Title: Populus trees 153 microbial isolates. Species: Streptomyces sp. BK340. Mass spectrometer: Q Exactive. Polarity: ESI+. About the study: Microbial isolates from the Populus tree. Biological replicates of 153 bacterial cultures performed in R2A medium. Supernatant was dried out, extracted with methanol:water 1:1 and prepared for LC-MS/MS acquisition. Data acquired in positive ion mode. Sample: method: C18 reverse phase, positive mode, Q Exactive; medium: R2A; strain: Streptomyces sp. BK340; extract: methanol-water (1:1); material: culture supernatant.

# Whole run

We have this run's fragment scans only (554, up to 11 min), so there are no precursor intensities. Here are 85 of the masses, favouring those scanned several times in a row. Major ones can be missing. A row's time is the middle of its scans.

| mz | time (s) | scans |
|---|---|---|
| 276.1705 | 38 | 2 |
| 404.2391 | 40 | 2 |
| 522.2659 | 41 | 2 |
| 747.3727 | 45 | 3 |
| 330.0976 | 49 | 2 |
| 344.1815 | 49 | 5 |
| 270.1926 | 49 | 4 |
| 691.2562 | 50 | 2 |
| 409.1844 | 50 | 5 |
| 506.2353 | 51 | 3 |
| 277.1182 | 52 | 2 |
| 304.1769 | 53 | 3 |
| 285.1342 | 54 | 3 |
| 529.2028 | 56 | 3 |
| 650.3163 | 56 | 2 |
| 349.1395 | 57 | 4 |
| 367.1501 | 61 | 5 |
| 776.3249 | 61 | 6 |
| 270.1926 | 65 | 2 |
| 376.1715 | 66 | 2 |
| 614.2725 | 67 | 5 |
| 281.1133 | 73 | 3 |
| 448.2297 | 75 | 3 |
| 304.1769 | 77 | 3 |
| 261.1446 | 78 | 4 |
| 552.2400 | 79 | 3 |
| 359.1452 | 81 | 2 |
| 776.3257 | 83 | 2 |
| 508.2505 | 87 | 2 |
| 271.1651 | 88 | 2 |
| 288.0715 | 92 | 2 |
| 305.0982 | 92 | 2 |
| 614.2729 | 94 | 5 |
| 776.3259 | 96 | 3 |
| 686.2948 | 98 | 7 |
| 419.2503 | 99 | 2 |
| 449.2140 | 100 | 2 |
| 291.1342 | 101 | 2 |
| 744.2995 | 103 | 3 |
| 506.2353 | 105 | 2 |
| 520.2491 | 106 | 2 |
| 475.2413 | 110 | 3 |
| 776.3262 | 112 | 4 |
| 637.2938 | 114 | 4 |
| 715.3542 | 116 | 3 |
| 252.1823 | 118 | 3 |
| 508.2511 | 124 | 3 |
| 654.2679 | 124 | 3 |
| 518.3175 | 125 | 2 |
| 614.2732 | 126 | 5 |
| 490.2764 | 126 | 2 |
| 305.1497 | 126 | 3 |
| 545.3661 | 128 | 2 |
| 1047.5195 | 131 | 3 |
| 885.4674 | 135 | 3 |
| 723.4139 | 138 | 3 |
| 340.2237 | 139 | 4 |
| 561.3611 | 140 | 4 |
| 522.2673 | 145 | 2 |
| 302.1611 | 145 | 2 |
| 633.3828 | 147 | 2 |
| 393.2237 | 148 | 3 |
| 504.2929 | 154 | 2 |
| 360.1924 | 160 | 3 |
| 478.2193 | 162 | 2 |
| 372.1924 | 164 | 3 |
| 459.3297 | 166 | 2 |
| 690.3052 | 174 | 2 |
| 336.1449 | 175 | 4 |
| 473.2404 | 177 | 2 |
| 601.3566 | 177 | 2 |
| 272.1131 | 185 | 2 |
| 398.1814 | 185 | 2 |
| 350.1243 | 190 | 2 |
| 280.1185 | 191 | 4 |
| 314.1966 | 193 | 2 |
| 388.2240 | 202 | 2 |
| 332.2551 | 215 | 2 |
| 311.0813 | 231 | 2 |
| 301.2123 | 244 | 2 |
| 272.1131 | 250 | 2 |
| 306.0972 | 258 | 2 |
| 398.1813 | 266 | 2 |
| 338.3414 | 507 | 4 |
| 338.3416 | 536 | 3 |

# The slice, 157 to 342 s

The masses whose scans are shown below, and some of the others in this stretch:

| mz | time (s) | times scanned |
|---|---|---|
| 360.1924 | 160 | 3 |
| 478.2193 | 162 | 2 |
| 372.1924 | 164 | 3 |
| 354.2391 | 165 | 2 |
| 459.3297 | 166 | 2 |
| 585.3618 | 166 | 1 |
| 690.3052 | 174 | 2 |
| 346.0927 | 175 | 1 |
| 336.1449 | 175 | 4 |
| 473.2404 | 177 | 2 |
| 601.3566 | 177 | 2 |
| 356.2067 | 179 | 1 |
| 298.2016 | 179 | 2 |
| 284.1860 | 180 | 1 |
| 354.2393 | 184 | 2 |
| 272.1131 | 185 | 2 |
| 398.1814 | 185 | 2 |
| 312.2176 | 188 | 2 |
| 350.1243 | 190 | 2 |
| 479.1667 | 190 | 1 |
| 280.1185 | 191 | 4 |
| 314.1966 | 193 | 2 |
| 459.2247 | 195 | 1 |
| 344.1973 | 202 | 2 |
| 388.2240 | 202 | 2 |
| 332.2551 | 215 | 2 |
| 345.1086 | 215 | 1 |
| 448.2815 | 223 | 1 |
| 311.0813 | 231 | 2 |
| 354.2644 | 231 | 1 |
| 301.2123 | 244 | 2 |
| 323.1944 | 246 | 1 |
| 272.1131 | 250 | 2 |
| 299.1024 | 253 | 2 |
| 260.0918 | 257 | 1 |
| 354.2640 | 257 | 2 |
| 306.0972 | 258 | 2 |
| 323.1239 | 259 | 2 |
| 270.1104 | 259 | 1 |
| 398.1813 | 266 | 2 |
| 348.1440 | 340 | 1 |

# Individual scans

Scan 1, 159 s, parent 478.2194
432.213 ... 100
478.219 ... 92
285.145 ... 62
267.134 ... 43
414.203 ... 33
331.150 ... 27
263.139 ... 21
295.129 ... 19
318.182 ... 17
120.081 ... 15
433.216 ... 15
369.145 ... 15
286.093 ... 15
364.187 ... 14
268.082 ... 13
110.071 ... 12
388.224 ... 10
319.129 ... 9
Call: Ion C23H32N3O8+, likely [M+H]+ of C23H31N3O8; structure open. (p = 0.91). Class: Carboxylic acids and derivatives.
Assigned peaks: m/z 110.071 C5H8N3+ | m/z 120.081 C8H10N+ | m/z 263.139 C14H19N2O3+ | m/z 267.134 C13H19N2O4+ | m/z 268.082 C12H14NO6+ | m/z 285.145 C13H21N2O5+ | m/z 286.093 C12H16NO7+ | m/z 295.129 C14H19N2O5+ | m/z 318.182 C17H24N3O3+ | m/z 319.129 C16H19N2O5+ | m/z 331.150 C14H23N2O7+ | m/z 364.187 C18H26N3O5+ | m/z 369.145 C20H21N2O5+ | m/z 388.224 C21H30N3O4+ (C2H2O4 lost) | m/z 414.203 C22H28N3O5+ (CH2O2 + H2O lost) | m/z 432.213 C22H30N3O6+ (CH2O2 lost) | m/z 478.219 C23H32N3O8+ precursor

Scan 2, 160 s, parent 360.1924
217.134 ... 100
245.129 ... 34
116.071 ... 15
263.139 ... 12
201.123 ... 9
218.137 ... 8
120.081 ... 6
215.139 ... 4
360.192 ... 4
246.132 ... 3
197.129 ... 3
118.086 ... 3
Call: Ion C19H26N3O4+, likely [M+H]+ of C19H25N3O4; structure open. (p = 0.94). Class: Polypeptides.
Chance of each structure for C19H25N3O4 [M+H]+: Pro-Phe-Pro, O=C(NC(Cc1ccccc1)C(=O)N1CCCC1C(=O)O)C1CCCN1, p=0.46 | Phe-Pro-Pro, NC(Cc1ccccc1)C(=O)N1CCCC1C(=O)N1CCCC1C(=O)O, p=0.19 | other, p=0.35
Assigned peaks: m/z 116.071 C5H10NO2+ | m/z 120.081 C8H10N+ | m/z 201.123 C9H17N2O3+ | m/z 217.134 C13H17N2O+ | m/z 245.129 C14H17N2O2+ | m/z 263.139 C14H19N2O3+ (C5H7NO lost) | m/z 360.192 C19H26N3O4+ precursor

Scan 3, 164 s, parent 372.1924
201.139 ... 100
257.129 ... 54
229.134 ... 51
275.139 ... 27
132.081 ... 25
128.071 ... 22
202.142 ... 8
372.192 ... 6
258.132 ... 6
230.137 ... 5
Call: Ion C20H26N3O4+, likely [M+H]+ of C20H25N3O4; structure open. (p = 0.98). Class: Carboxylic acids and derivatives.
Assigned peaks: m/z 128.071 C6H10NO2+ | m/z 132.081 C9H10N+ | m/z 201.139 C13H17N2+ | m/z 229.134 C14H17N2O+ | m/z 257.129 C15H17N2O2+ | m/z 275.139 C15H19N2O3+ (C5H7NO lost) | m/z 372.192 C20H26N3O4+ precursor

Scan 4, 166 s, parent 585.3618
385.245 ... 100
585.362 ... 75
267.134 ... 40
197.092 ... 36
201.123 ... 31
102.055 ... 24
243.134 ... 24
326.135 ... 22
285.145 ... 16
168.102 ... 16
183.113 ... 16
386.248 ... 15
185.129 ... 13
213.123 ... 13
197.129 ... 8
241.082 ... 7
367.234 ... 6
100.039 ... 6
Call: Ion C27H49N6O8+, likely [M+H]+ of C27H48N6O8; structure open. (p = 0.98). Class: Macrolactams.
Assigned peaks: m/z 100.039 C4H6NO2+ | m/z 102.055 C4H8NO2+ | m/z 168.102 C9H14NO2+ | m/z 183.113 C9H15N2O2+ | m/z 185.129 C9H17N2O2+ | m/z 197.092 C9H13N2O3+ | m/z 197.129 C10H17N2O2+ | m/z 201.123 C9H17N2O3+ | m/z 213.123 C10H17N2O3+ | m/z 241.082 C10H13N2O5+ | m/z 243.134 C11H19N2O4+ | m/z 267.134 C13H19N2O4+ | m/z 285.145 C13H21N2O5+ | m/z 326.135 C14H20N3O6+ | m/z 385.245 C18H33N4O5+ | m/z 585.362 C27H49N6O8+ precursor

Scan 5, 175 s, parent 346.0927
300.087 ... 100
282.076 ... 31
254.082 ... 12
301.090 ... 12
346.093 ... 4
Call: Ion C17H16NO7+, likely [M+H]+ of C17H15NO7; structure open. (p = 0.95).
Assigned peaks: m/z 254.082 C15H12NO3+ (C2H4O4 lost) | m/z 282.076 C16H12NO4+ (CH2O2 + H2O lost) | m/z 300.087 C16H14NO5+ (CH2O2 lost) | m/z 346.093 C17H16NO7+ precursor

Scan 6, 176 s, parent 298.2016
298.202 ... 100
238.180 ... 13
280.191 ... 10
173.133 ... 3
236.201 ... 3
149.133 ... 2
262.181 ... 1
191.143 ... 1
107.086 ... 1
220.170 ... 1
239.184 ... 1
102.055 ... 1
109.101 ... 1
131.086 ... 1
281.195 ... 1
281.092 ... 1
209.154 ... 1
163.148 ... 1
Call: Ion C16H28NO4+, likely [M+H]+ of C16H27NO4; structure open. (p = 0.95).
Chance of each structure for C16H27NO4 [M+H]+: COCC(=O)NCC1C=C(C)C(CC(=O)O)CC1C(C)C, p=0.43 | other, p=0.57
Assigned peaks: m/z 102.055 C4H8NO2+ | m/z 107.086 C8H11+ | m/z 109.101 C8H13+ | m/z 131.086 C10H11+ | m/z 149.133 C11H17+ | m/z 163.148 C12H19+ | m/z 173.133 C13H17+ | m/z 191.143 C13H19O+ | m/z 209.154 C13H21O2+ (C3H7NO2 lost) | m/z 220.170 C14H22NO+ (C2H6O3 lost) | m/z 236.201 C15H26NO+ (CH2O3 lost) | m/z 238.180 C14H24NO2+ (C2H4O2 lost) | m/z 262.181 C16H24NO2+ (2 H2O lost) | m/z 280.191 C16H26NO3+ (H2O lost) | m/z 298.202 C16H28NO4+ precursor

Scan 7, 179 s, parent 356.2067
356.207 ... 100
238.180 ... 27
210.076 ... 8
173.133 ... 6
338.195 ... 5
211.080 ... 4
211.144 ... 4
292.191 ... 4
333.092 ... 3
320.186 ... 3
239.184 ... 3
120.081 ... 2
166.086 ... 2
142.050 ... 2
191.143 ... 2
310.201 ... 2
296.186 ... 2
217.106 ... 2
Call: Ion C18H30NO6+, likely [M+H]+ of C18H29NO6; structure open. (p = 0.79).
Assigned peaks: m/z 120.081 C8H10N+ | m/z 142.050 C6H8NO3+ | m/z 166.086 C9H12NO2+ | m/z 173.133 C13H17+ | m/z 191.143 C13H19O+ | m/z 210.076 C10H12NO4+ | m/z 238.180 C14H24NO2+ | m/z 292.191 C17H26NO3+ (CH2O2 + H2O lost) | m/z 296.186 C16H26NO4+ (C2H4O2 lost) | m/z 310.201 C17H28NO4+ (CH2O2 lost) | m/z 320.186 C18H26NO4+ (2 H2O lost) | m/z 338.195 C18H28NO5+ (H2O lost) | m/z 356.207 C18H30NO6+ precursor

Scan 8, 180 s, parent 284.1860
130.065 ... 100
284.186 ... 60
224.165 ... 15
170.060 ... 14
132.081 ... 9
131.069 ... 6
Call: Composition C15H26NO4+; not identified further. (p = 0.99).
Assigned peaks: m/z 130.065 C9H8N+ | m/z 132.081 C9H10N+ | m/z 224.165 C13H22NO2+ (C2H4O2 lost) | m/z 284.186 C15H26NO4+ precursor

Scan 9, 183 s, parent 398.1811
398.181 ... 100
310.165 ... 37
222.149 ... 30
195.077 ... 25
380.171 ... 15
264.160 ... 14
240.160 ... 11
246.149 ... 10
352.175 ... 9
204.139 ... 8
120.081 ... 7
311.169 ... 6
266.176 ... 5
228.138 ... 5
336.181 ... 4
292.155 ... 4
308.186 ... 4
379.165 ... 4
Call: Composition C19H28NO8+; not identified further. (p = 0.93).
Assigned peaks: m/z 120.081 C8H10N+ | m/z 204.139 C13H18NO+ | m/z 222.149 C13H20NO2+ | m/z 228.138 C15H18NO+ | m/z 240.160 C13H22NO3+ | m/z 246.149 C15H20NO2+ | m/z 264.160 C15H22NO3+ | m/z 266.176 C15H24NO3+ | m/z 292.155 C16H22NO4+ | m/z 308.186 C17H26NO4+ (C2H2O4 lost) | m/z 310.165 C16H24NO5+ (C3H4O3 lost) | m/z 336.181 C18H26NO5+ (CH2O3 lost) | m/z 352.175 C18H26NO6+ (CH2O2 lost) | m/z 380.171 C19H26NO7+ (H2O lost) | m/z 398.181 C19H28NO8+ precursor

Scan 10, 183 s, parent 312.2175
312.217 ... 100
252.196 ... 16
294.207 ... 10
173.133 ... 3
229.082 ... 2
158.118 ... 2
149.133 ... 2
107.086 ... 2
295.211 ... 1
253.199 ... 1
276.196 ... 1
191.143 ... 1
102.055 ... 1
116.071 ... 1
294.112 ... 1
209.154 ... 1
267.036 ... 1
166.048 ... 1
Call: Composition C17H30NO4+; not identified further. (p = 0.99).
Chance of each structure for C17H29NO4 [M+H]+: COCCC(=O)NCC1C=C(C)C(CC(=O)O)CC1C(C)C, p=0.10 | other, p=0.90
Assigned peaks: m/z 102.055 C4H8NO2+ | m/z 107.086 C8H11+ | m/z 116.071 C5H10NO2+ | m/z 149.133 C11H17+ | m/z 158.118 C8H16NO2+ | m/z 191.143 C13H19O+ | m/z 209.154 C13H21O2+ | m/z 252.196 C15H26NO2+ (C2H4O2 lost) | m/z 276.196 C17H26NO2+ (2 H2O lost) | m/z 294.207 C17H28NO3+ (H2O lost) | m/z 312.217 C17H30NO4+ precursor

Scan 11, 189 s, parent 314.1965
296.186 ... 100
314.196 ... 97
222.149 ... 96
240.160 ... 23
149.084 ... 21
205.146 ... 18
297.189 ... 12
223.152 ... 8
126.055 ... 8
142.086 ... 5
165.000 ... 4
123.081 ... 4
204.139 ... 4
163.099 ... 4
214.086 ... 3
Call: Ion C16H28NO5+, likely [M+H]+ of C16H27NO5; structure open. (p = 0.72).
Assigned peaks: m/z 126.055 C6H8NO2+ | m/z 142.086 C7H12NO2+ | m/z 149.084 C9H11NO+• | m/z 205.146 C13H19NO+• | m/z 222.149 C13H20NO2+ (C3H8O3 lost) | m/z 240.160 C13H22NO3+ (C3H6O2 lost) | m/z 296.186 C16H26NO4+ (H2O lost) | m/z 314.196 C16H28NO5+ precursor

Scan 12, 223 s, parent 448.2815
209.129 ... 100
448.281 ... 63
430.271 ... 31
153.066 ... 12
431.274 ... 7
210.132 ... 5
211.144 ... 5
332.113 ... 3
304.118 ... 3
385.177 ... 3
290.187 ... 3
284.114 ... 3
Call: Losses from the precursor: H2O to 430.271. Fragments with one fitting formula: 153.066 C7H9N2O2+. Ranked ion formulas (unconfirmed): C24H38N3O5+ 0.44.

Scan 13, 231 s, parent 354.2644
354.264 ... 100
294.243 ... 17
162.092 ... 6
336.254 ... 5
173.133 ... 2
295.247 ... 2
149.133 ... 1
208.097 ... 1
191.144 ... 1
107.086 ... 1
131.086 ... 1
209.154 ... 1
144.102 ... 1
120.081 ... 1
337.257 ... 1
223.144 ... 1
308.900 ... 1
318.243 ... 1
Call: Composition C20H36NO4+; not identified further. (p = 0.99).
Assigned peaks: m/z 107.086 C8H11+ | m/z 120.081 C8H10N+ | m/z 131.086 C10H11+ | m/z 144.102 C7H14NO2+ | m/z 149.133 C11H17+ | m/z 162.092 C10H12NO+ | m/z 173.133 C13H17+ | m/z 191.144 C13H19O+ | m/z 209.154 C13H21O2+ | m/z 294.243 C18H32NO2+ (C2H4O2 lost) | m/z 336.254 C20H34NO3+ (H2O lost) | m/z 354.264 C20H36NO4+ precursor

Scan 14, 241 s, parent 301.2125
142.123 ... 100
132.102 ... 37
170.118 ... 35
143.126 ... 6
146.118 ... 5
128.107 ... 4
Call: Ion C15H29N2O4+, likely [M+H]+ of C15H28N2O4; structure open. (p = 0.99). Class: Carboxylic acids and derivatives.
Assigned peaks: m/z 132.102 C6H14NO2+ | m/z 142.123 C8H16NO+ | m/z 146.118 C7H16NO2+ | m/z 170.118 C9H16NO2+

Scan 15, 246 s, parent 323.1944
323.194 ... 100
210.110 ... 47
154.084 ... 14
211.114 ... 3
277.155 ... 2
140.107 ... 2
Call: Comes out with scan 14, and the two masses fit one molecule, C15H28N2O4, as [M+H]+ there and [M+Na]+ here. So this ion is probably C15H28N2NaO4+.
Assigned peaks: m/z 154.084 C6H13NNaO2+ | m/z 210.110 C9H17NNaO3+ | m/z 323.194 C15H28N2NaO4+ precursor

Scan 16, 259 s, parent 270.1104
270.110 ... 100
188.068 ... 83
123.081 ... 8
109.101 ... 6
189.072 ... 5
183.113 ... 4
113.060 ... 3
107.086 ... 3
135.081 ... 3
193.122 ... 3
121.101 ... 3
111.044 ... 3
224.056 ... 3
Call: Ion C14H17NNaO3+, likely [M+Na]+ of C14H17NO3; structure open. (p = 0.90). Class: Carboxylic acids and derivatives.
Chance of each structure for C14H17NO3 [M+Na]+: 2-(3-methylbut-2-enoylamino)-3-phenylpropanoic acid, CC(C)=CC(=O)NC(Cc1ccccc1)C(=O)O, p=0.33 | 2-(pent-2-enoylamino)-3-phenylpropanoic acid, CCC=CC(=O)NC(Cc1ccccc1)C(=O)O (in silico), p=0.06 | other, p=0.61
Assigned peaks: m/z 109.101 C8H13+ | m/z 123.081 C8H11O+ | m/z 188.068 C9H11NNaO2+ (C5H6O lost) | m/z 270.110 C14H17NNaO3+ precursor

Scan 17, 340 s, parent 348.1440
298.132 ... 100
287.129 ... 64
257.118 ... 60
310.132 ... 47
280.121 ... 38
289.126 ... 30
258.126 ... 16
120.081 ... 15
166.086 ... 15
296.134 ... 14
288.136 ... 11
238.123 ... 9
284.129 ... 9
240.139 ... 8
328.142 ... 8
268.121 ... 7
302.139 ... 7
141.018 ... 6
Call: Ion C18H22NO6+, likely [M+H]+ of C18H21NO6; structure open.

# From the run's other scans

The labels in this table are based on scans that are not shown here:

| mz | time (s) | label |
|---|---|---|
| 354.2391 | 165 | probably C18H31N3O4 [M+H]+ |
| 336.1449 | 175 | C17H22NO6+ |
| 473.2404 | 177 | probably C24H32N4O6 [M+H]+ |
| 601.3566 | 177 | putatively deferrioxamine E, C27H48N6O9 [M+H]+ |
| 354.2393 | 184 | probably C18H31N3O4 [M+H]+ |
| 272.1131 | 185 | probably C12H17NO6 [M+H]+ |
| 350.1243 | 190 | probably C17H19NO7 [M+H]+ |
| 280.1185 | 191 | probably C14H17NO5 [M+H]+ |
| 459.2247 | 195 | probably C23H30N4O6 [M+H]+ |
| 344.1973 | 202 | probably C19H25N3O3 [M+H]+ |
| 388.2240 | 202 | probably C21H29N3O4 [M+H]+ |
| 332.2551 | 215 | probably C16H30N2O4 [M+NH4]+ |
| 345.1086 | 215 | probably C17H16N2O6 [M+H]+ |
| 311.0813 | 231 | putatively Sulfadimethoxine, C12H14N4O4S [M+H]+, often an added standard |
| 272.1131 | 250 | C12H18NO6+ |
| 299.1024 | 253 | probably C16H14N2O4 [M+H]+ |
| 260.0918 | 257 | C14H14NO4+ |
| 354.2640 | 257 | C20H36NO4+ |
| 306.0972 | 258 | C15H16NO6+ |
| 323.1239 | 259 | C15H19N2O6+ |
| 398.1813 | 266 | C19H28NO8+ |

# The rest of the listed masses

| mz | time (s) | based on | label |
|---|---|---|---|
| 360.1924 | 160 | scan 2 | probably C19H25N3O4 [M+H]+ |
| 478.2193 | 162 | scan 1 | probably C23H31N3O8 [M+H]+ |
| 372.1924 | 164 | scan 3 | probably C20H25N3O4 [M+H]+ |
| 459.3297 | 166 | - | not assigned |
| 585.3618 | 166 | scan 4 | probably C27H48N6O8 [M+H]+ |
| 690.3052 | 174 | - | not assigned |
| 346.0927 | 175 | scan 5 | probably C17H15NO7 [M+H]+ |
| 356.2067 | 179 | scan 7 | probably C18H29NO6 [M+H]+ |
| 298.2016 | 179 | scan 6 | probably C16H27NO4 [M+H]+ |
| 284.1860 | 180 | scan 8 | C15H26NO4+ |
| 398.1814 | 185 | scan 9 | C19H28NO8+ |
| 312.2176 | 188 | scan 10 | C17H30NO4+ |
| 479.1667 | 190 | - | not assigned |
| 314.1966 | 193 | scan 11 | probably C16H27NO5 [M+H]+ |
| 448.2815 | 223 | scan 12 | not assigned |
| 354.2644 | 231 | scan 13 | C20H36NO4+ |
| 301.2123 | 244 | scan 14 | probably C15H28N2O4 [M+H]+ |
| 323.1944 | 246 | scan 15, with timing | probably [M+Na]+ of the molecule that gives 301.2123 (C15H28N2O4) |
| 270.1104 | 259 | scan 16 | probably C14H17NO3 [M+Na]+ |
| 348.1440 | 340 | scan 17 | probably C18H21NO6 [M+H]+ |

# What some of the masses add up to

- At 244 s, 2 masses probably come from one molecule, C15H28N2O4: 301.2123 [M+H]+ and 323.1944 [M+Na]+.